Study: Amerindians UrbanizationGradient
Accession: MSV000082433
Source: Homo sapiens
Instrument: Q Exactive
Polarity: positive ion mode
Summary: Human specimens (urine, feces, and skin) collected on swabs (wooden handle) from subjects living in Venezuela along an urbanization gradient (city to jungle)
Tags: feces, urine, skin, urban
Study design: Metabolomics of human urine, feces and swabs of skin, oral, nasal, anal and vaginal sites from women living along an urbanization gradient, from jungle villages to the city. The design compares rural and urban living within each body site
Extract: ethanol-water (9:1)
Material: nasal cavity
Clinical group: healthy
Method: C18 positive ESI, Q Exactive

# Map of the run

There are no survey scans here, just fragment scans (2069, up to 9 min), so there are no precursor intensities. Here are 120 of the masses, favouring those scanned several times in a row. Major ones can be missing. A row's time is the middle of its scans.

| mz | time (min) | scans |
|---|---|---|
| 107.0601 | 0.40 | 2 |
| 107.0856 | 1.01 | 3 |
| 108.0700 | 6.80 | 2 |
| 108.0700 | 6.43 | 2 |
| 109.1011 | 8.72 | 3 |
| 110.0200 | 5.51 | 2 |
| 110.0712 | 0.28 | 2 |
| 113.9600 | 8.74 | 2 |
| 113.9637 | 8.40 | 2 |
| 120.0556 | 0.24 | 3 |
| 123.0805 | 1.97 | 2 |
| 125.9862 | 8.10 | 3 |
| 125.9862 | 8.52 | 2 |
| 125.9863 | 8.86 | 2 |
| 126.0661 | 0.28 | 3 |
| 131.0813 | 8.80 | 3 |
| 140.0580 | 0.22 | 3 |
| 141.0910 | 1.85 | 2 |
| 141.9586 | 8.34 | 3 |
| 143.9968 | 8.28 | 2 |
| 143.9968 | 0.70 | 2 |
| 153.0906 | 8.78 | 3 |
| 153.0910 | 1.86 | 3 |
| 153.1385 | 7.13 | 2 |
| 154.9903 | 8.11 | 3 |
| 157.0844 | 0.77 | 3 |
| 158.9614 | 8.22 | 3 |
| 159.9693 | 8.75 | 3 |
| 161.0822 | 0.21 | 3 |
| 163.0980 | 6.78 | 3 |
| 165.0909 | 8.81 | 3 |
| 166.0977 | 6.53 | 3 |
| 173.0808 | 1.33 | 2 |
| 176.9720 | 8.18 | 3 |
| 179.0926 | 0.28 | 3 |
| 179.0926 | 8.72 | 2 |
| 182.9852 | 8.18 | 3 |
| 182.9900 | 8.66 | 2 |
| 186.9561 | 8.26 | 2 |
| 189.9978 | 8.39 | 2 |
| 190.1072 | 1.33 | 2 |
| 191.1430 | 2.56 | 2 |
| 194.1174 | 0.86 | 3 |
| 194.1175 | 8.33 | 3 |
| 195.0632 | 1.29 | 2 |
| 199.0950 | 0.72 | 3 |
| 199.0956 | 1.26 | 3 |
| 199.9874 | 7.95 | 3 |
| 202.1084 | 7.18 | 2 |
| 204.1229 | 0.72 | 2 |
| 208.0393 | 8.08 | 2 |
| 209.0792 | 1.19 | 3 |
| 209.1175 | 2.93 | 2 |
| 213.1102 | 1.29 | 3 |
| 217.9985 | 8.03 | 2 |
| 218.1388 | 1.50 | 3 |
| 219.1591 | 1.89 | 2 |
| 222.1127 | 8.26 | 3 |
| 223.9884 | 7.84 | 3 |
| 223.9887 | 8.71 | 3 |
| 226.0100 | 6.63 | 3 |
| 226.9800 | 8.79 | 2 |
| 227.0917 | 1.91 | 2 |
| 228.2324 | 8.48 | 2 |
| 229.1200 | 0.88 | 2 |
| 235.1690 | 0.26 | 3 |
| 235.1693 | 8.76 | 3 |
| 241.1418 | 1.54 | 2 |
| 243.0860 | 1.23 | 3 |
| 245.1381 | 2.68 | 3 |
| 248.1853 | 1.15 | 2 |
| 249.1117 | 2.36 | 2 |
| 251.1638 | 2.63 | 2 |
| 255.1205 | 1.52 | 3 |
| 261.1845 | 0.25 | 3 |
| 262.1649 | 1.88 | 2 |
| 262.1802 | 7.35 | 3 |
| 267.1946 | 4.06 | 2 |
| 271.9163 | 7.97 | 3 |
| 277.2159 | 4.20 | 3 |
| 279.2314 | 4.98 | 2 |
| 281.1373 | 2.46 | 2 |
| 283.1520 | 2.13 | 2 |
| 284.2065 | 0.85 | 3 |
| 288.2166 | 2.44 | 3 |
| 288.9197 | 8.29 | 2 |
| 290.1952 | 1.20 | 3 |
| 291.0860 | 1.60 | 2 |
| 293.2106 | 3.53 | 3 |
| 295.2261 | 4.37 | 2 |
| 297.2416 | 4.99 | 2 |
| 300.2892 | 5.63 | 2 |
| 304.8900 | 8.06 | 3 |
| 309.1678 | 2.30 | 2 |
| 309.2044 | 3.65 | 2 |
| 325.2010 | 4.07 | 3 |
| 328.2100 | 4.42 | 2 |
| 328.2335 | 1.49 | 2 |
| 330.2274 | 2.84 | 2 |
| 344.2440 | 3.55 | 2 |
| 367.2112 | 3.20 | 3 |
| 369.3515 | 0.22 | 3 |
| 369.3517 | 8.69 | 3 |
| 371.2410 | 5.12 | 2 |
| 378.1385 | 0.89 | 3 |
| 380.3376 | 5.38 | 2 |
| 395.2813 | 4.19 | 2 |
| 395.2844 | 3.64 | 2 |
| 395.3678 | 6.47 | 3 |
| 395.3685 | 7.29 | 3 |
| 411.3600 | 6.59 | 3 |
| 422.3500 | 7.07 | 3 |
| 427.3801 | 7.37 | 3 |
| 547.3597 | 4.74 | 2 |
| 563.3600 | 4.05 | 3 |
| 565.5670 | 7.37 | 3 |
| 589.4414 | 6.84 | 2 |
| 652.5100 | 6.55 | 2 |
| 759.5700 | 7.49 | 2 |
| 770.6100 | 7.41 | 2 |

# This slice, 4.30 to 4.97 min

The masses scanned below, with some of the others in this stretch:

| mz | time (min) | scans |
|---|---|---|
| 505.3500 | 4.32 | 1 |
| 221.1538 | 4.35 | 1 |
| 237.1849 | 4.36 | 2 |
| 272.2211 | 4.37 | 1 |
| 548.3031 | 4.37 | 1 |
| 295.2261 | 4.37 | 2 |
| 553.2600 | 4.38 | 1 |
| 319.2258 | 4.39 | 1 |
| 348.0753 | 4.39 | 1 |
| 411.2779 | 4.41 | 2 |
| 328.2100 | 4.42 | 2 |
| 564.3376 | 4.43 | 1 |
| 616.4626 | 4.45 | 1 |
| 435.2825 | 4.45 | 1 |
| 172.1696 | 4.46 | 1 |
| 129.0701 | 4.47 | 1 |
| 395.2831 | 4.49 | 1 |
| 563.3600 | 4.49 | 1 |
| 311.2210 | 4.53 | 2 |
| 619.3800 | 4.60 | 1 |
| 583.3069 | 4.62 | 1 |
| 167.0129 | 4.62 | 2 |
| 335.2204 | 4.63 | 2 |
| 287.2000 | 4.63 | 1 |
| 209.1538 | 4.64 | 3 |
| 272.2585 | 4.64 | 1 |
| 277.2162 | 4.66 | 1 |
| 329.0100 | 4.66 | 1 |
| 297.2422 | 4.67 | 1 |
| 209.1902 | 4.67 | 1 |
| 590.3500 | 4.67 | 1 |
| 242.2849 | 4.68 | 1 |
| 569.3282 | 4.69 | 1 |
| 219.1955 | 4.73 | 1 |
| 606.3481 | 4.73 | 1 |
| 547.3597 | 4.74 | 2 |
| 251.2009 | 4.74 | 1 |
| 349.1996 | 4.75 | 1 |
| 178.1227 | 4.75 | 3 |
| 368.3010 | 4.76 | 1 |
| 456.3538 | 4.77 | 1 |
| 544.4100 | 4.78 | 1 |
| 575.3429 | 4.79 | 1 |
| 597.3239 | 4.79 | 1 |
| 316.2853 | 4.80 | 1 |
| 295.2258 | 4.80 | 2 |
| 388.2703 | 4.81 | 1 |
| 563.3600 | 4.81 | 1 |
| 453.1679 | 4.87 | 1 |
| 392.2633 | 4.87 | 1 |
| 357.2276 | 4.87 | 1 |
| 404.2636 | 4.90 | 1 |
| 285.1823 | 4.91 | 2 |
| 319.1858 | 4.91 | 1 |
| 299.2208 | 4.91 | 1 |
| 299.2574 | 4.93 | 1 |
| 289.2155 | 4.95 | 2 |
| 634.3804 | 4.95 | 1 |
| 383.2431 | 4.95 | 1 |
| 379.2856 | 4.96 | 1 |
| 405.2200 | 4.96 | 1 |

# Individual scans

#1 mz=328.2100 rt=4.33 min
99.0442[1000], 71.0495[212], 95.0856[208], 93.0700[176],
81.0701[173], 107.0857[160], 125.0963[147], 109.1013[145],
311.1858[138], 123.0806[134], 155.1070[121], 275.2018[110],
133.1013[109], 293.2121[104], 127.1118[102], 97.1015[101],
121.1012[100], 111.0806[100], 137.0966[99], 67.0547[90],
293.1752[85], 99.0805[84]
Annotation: Tentative composition C17H30NO5+. This scan alone may not settle the call.

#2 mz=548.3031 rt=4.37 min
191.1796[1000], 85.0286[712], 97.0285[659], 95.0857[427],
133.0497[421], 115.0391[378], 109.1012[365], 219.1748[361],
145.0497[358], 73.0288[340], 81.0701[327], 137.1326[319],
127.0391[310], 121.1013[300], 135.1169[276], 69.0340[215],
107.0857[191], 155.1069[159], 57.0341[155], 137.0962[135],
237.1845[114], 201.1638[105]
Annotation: C26H46NO11+; most likely C26H42O11 as [M+NH4]+. No structure assigned. Likely class: Prenol lipids.

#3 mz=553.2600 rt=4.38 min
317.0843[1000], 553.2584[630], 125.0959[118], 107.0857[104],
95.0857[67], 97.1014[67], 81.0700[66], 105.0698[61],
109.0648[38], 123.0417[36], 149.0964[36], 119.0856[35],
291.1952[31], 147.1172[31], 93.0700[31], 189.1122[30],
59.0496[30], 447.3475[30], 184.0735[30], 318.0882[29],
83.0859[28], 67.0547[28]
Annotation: Comes out with scan 2, and together they fit one molecule, C26H42O11, as [M+NH4]+ there and [M+Na]+ here. That would make the ion C26H42NaO11+.

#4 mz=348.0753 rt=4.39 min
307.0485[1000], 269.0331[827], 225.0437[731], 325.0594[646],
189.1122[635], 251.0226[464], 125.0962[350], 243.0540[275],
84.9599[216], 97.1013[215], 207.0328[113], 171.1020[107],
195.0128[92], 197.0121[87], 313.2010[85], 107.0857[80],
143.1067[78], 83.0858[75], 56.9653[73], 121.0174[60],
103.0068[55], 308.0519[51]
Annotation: Reads as metal adduct ion.

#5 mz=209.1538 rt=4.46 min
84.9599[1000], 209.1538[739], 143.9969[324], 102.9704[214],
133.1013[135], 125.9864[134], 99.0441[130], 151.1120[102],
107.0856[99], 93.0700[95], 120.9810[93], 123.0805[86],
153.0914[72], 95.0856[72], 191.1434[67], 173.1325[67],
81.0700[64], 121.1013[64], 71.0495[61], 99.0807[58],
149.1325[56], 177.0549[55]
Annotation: Composition C13H21O2+; not identified further. This scan alone may not settle the call. Some main peaks are unassigned, so the spectrum may be mixed.

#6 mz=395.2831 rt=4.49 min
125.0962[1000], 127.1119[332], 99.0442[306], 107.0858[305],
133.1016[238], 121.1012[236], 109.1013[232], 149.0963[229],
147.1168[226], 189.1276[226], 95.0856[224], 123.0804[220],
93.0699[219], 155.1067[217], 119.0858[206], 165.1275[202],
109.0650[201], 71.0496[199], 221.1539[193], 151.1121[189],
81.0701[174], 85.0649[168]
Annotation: Ranked ion formulas (unconfirmed): C20H43O5S+, score 0.09. By mass alone: 147.1168 C11H15+, 109.1013 C8H13+, 107.0858 C8H11+, 95.0856 C7H11+, 93.0699 C7H9+.

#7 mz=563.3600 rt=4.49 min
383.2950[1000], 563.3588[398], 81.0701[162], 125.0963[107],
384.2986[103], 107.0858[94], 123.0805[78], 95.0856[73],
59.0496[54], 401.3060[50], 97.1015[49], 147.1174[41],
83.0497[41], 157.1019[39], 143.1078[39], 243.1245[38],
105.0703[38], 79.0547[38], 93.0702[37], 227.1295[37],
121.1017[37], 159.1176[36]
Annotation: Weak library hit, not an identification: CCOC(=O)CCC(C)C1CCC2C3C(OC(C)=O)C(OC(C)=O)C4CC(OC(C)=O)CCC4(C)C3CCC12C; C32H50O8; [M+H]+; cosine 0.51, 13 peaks. Ranked ion formulas (unconfirmed): C32H51O8+, score 0.22. Precursor loses C6H12O6 to 383.2950. By mass alone: 107.0858 C8H11+, 95.0856 C7H11+, 81.0701 C6H9+, 59.0496 C3H7O+.

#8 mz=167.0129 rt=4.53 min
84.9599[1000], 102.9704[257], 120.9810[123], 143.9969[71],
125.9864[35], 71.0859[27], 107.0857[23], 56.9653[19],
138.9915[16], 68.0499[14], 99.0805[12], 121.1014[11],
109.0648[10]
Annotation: Reads as inorganic or metal-containing ion.

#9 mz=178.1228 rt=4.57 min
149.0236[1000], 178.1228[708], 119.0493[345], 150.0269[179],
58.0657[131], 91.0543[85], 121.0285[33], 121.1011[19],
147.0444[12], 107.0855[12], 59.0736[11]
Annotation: C11H16NO+; most likely C11H16NO as [M]+. No structure assigned.

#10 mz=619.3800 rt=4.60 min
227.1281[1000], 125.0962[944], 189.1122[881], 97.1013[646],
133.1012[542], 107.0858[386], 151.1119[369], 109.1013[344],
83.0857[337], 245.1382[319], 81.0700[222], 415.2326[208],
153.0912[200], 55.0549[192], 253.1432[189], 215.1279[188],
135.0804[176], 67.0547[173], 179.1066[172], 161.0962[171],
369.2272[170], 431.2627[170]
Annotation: Composition C30H55N2O11+; not identified further. Another ion of the same compound would help confirm this.

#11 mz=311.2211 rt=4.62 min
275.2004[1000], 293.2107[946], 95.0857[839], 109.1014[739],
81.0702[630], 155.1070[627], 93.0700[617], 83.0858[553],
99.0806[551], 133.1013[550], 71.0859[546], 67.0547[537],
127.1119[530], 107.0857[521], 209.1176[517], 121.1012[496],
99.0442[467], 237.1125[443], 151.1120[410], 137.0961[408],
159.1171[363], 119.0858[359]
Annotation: Composition C18H31O4+; not identified further.

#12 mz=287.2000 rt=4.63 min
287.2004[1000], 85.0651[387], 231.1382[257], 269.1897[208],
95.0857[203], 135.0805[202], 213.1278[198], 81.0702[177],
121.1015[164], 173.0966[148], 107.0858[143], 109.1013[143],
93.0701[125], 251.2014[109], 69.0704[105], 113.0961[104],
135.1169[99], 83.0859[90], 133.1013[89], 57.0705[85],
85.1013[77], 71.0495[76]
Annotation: Composition C19H27O2+; not identified further.

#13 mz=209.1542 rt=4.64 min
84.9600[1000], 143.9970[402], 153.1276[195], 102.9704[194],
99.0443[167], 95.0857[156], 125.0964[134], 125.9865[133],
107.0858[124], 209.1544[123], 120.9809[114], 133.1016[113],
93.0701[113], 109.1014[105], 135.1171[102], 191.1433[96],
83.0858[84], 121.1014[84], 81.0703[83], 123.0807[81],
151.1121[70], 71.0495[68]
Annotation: C13H21O2+; most likely C13H20O2 as [M+H]+. No structure assigned. Some main peaks are unassigned, so the spectrum may be mixed.

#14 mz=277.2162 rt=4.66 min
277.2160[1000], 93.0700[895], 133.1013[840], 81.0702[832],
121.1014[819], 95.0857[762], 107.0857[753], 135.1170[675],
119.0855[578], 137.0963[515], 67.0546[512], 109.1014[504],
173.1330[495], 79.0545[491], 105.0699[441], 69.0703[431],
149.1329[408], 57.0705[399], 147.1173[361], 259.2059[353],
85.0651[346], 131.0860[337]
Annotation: Composition C18H29O2+; not identified further. Likely class: Prenol lipids.

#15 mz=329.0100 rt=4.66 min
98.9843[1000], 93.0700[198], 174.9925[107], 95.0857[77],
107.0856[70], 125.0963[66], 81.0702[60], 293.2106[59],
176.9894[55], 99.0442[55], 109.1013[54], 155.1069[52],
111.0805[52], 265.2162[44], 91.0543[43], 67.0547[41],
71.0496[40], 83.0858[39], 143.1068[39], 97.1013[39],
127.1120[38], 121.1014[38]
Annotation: By mass alone: 109.1013 C8H13+, 107.0856 C8H11+, 95.0857 C7H11+, 93.0700 C7H9+, 81.0702 C6H9+.

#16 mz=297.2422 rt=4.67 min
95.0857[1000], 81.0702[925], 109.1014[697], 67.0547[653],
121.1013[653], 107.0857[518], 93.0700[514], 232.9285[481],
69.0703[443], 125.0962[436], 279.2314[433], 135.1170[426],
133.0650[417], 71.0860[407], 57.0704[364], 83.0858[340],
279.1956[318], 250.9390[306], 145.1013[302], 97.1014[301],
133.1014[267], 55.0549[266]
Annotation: Tentatively the lipid FA 18:1;O2 (C18H34O4, [M+H-H2O]+).

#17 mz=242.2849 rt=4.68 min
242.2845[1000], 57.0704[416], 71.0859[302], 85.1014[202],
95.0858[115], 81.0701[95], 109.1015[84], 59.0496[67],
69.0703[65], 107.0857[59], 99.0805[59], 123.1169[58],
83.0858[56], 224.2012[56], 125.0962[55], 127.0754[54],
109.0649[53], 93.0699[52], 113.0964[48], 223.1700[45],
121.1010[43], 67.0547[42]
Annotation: Composition C16H36N+; not identified further. Likely class: Organonitrogen compounds.

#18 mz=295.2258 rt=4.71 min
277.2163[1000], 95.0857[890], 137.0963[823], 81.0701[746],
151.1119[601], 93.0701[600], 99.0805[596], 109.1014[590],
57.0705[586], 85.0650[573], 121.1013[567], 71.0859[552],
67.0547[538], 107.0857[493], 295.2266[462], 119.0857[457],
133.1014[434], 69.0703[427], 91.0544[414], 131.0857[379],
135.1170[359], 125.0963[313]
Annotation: Composition C18H31O3+; not identified further.

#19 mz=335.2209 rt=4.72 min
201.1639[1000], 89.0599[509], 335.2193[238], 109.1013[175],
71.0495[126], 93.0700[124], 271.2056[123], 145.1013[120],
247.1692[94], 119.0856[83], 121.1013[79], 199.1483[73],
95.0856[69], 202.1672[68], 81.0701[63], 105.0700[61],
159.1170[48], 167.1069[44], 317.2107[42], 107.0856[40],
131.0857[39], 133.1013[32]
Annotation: C20H31O4+; most likely C20H30O4 as [M+H]+. No structure assigned.
Candidates for C20H30O4 [M+H]+, with the chance of each: CC(C)C1(O)C=C2C(=O)CC3C(C)(C(=O)O)CCCC3(C)C2CC1 8% | CC1(C(=O)O)CCCC2(C)C3CC4OC(C)(C)C4(O)C=C3CCC12 4% | none of these 88%

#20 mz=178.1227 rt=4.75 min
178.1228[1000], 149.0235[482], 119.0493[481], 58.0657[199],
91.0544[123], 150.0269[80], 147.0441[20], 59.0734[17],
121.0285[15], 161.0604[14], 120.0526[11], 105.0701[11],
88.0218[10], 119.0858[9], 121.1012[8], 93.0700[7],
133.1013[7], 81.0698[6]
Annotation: C11H16NO+; most likely C11H16NO as [M]+. No structure assigned.

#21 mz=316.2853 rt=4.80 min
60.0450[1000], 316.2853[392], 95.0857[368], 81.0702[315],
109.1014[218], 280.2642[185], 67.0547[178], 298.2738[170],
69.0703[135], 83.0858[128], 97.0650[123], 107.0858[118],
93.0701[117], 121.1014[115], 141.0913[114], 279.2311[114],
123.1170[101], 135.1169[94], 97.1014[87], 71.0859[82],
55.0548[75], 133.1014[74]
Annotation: C18H38NO3+; most likely C18H37NO3 as [M+H]+. No structure assigned.

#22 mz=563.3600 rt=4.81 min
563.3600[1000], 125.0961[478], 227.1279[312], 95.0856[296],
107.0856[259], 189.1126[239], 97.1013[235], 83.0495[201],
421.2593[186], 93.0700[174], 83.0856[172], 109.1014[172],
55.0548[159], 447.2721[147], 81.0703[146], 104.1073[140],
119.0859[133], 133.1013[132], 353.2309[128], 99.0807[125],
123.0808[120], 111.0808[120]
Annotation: By mass alone: 107.0856 C8H11+, 97.1013 C7H13+, 95.0856 C7H11+, 93.0700 C7H9+, 83.0856 C6H11+.

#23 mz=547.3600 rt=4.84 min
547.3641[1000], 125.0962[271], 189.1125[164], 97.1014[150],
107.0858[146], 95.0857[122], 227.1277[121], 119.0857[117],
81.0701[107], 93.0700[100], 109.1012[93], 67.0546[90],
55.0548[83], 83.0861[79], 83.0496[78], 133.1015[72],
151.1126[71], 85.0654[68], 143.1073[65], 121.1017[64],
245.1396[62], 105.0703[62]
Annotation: Ranked ion formulas (unconfirmed): C32H51O7+, score 0.25; C27H51N2O9+, score 0.09. By mass alone: 119.0857 C9H11+, 107.0858 C8H11+, 97.1014 C7H13+, 95.0857 C7H11+, 81.0701 C6H9+.

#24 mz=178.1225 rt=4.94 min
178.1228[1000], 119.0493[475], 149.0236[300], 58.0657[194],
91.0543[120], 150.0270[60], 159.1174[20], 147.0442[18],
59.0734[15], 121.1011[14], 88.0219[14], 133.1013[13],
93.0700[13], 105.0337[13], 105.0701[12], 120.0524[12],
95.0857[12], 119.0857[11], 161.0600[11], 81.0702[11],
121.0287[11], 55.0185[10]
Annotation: C11H16NO+; most likely C11H16NO as [M]+. No structure assigned.

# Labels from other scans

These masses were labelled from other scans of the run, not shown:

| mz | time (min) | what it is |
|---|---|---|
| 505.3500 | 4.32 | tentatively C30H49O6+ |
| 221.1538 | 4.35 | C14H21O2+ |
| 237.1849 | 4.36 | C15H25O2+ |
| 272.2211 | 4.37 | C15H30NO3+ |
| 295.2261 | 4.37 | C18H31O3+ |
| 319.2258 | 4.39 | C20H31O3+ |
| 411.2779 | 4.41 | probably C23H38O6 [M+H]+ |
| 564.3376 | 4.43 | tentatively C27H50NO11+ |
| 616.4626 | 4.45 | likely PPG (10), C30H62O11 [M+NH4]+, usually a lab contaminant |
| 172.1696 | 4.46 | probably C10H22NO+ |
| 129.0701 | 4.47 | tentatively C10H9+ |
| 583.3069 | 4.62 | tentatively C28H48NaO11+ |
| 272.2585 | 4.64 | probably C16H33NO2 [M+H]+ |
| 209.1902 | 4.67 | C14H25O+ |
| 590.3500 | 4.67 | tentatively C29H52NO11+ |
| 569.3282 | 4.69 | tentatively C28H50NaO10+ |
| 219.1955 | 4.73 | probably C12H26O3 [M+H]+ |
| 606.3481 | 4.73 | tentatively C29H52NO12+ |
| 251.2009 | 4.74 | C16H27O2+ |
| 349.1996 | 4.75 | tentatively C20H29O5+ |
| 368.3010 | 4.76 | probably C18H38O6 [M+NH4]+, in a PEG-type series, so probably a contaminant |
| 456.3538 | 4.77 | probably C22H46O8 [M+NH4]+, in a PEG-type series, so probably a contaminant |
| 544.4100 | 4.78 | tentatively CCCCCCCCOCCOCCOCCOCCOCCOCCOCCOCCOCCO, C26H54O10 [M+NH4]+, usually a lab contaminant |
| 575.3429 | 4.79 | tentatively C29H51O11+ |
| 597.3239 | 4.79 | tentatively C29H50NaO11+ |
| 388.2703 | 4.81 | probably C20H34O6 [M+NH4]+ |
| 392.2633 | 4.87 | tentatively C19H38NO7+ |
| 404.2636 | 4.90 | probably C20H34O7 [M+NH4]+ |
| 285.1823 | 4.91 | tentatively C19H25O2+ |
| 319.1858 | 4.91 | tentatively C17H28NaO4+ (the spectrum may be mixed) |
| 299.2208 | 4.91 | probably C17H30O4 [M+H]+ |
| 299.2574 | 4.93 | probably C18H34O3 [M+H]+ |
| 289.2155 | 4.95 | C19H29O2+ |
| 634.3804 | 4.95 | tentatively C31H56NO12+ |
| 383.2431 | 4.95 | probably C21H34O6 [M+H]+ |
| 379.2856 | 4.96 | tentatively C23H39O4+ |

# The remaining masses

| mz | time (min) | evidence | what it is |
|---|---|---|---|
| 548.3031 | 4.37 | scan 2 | probably C26H42O11 [M+NH4]+ |
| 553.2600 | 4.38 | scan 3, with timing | probably [M+Na]+ of the molecule that gives 548.3031 (C26H42O11) |
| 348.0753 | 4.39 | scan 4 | probably a metal adduct ion |
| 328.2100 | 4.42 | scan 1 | tentatively C17H30NO5+ |
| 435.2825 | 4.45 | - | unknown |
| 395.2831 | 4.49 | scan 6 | unknown |
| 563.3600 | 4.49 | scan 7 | unknown |
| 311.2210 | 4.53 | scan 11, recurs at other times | C18H31O4+ (perhaps background, or a peak's tail) |
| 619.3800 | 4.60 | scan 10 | probably C30H55N2O11+ |
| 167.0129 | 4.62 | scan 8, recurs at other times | probably an inorganic or metal-containing ion (perhaps background, or a peak's tail) |
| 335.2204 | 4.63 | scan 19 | probably C20H30O4 [M+H]+ |
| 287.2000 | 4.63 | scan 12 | C19H27O2+ |
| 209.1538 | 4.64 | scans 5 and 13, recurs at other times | probably C13H20O2 [M+H]+ (the spectrum may be mixed) (perhaps background, or a peak's tail) |
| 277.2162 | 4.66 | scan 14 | C18H29O2+ |
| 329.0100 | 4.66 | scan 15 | unknown |
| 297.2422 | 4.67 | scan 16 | tentatively FA 18:1;O2, C18H34O4 [M+H-H2O]+ |
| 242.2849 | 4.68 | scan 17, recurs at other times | C16H36N+ (perhaps background, or a peak's tail) |
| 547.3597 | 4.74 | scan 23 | unknown |
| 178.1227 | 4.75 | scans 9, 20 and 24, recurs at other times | probably C11H16NO [M]+ (perhaps background, or a peak's tail) |
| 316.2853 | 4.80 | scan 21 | probably C18H37NO3 [M+H]+ |
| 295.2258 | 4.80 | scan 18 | C18H31O3+ |
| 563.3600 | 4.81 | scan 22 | unknown |
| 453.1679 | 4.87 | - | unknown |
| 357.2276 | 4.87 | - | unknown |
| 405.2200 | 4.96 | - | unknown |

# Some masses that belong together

- At 4.37 min, 2 masses probably come from one molecule, C26H42O11: 548.3031 [M+NH4]+ and 553.2600 [M+Na]+.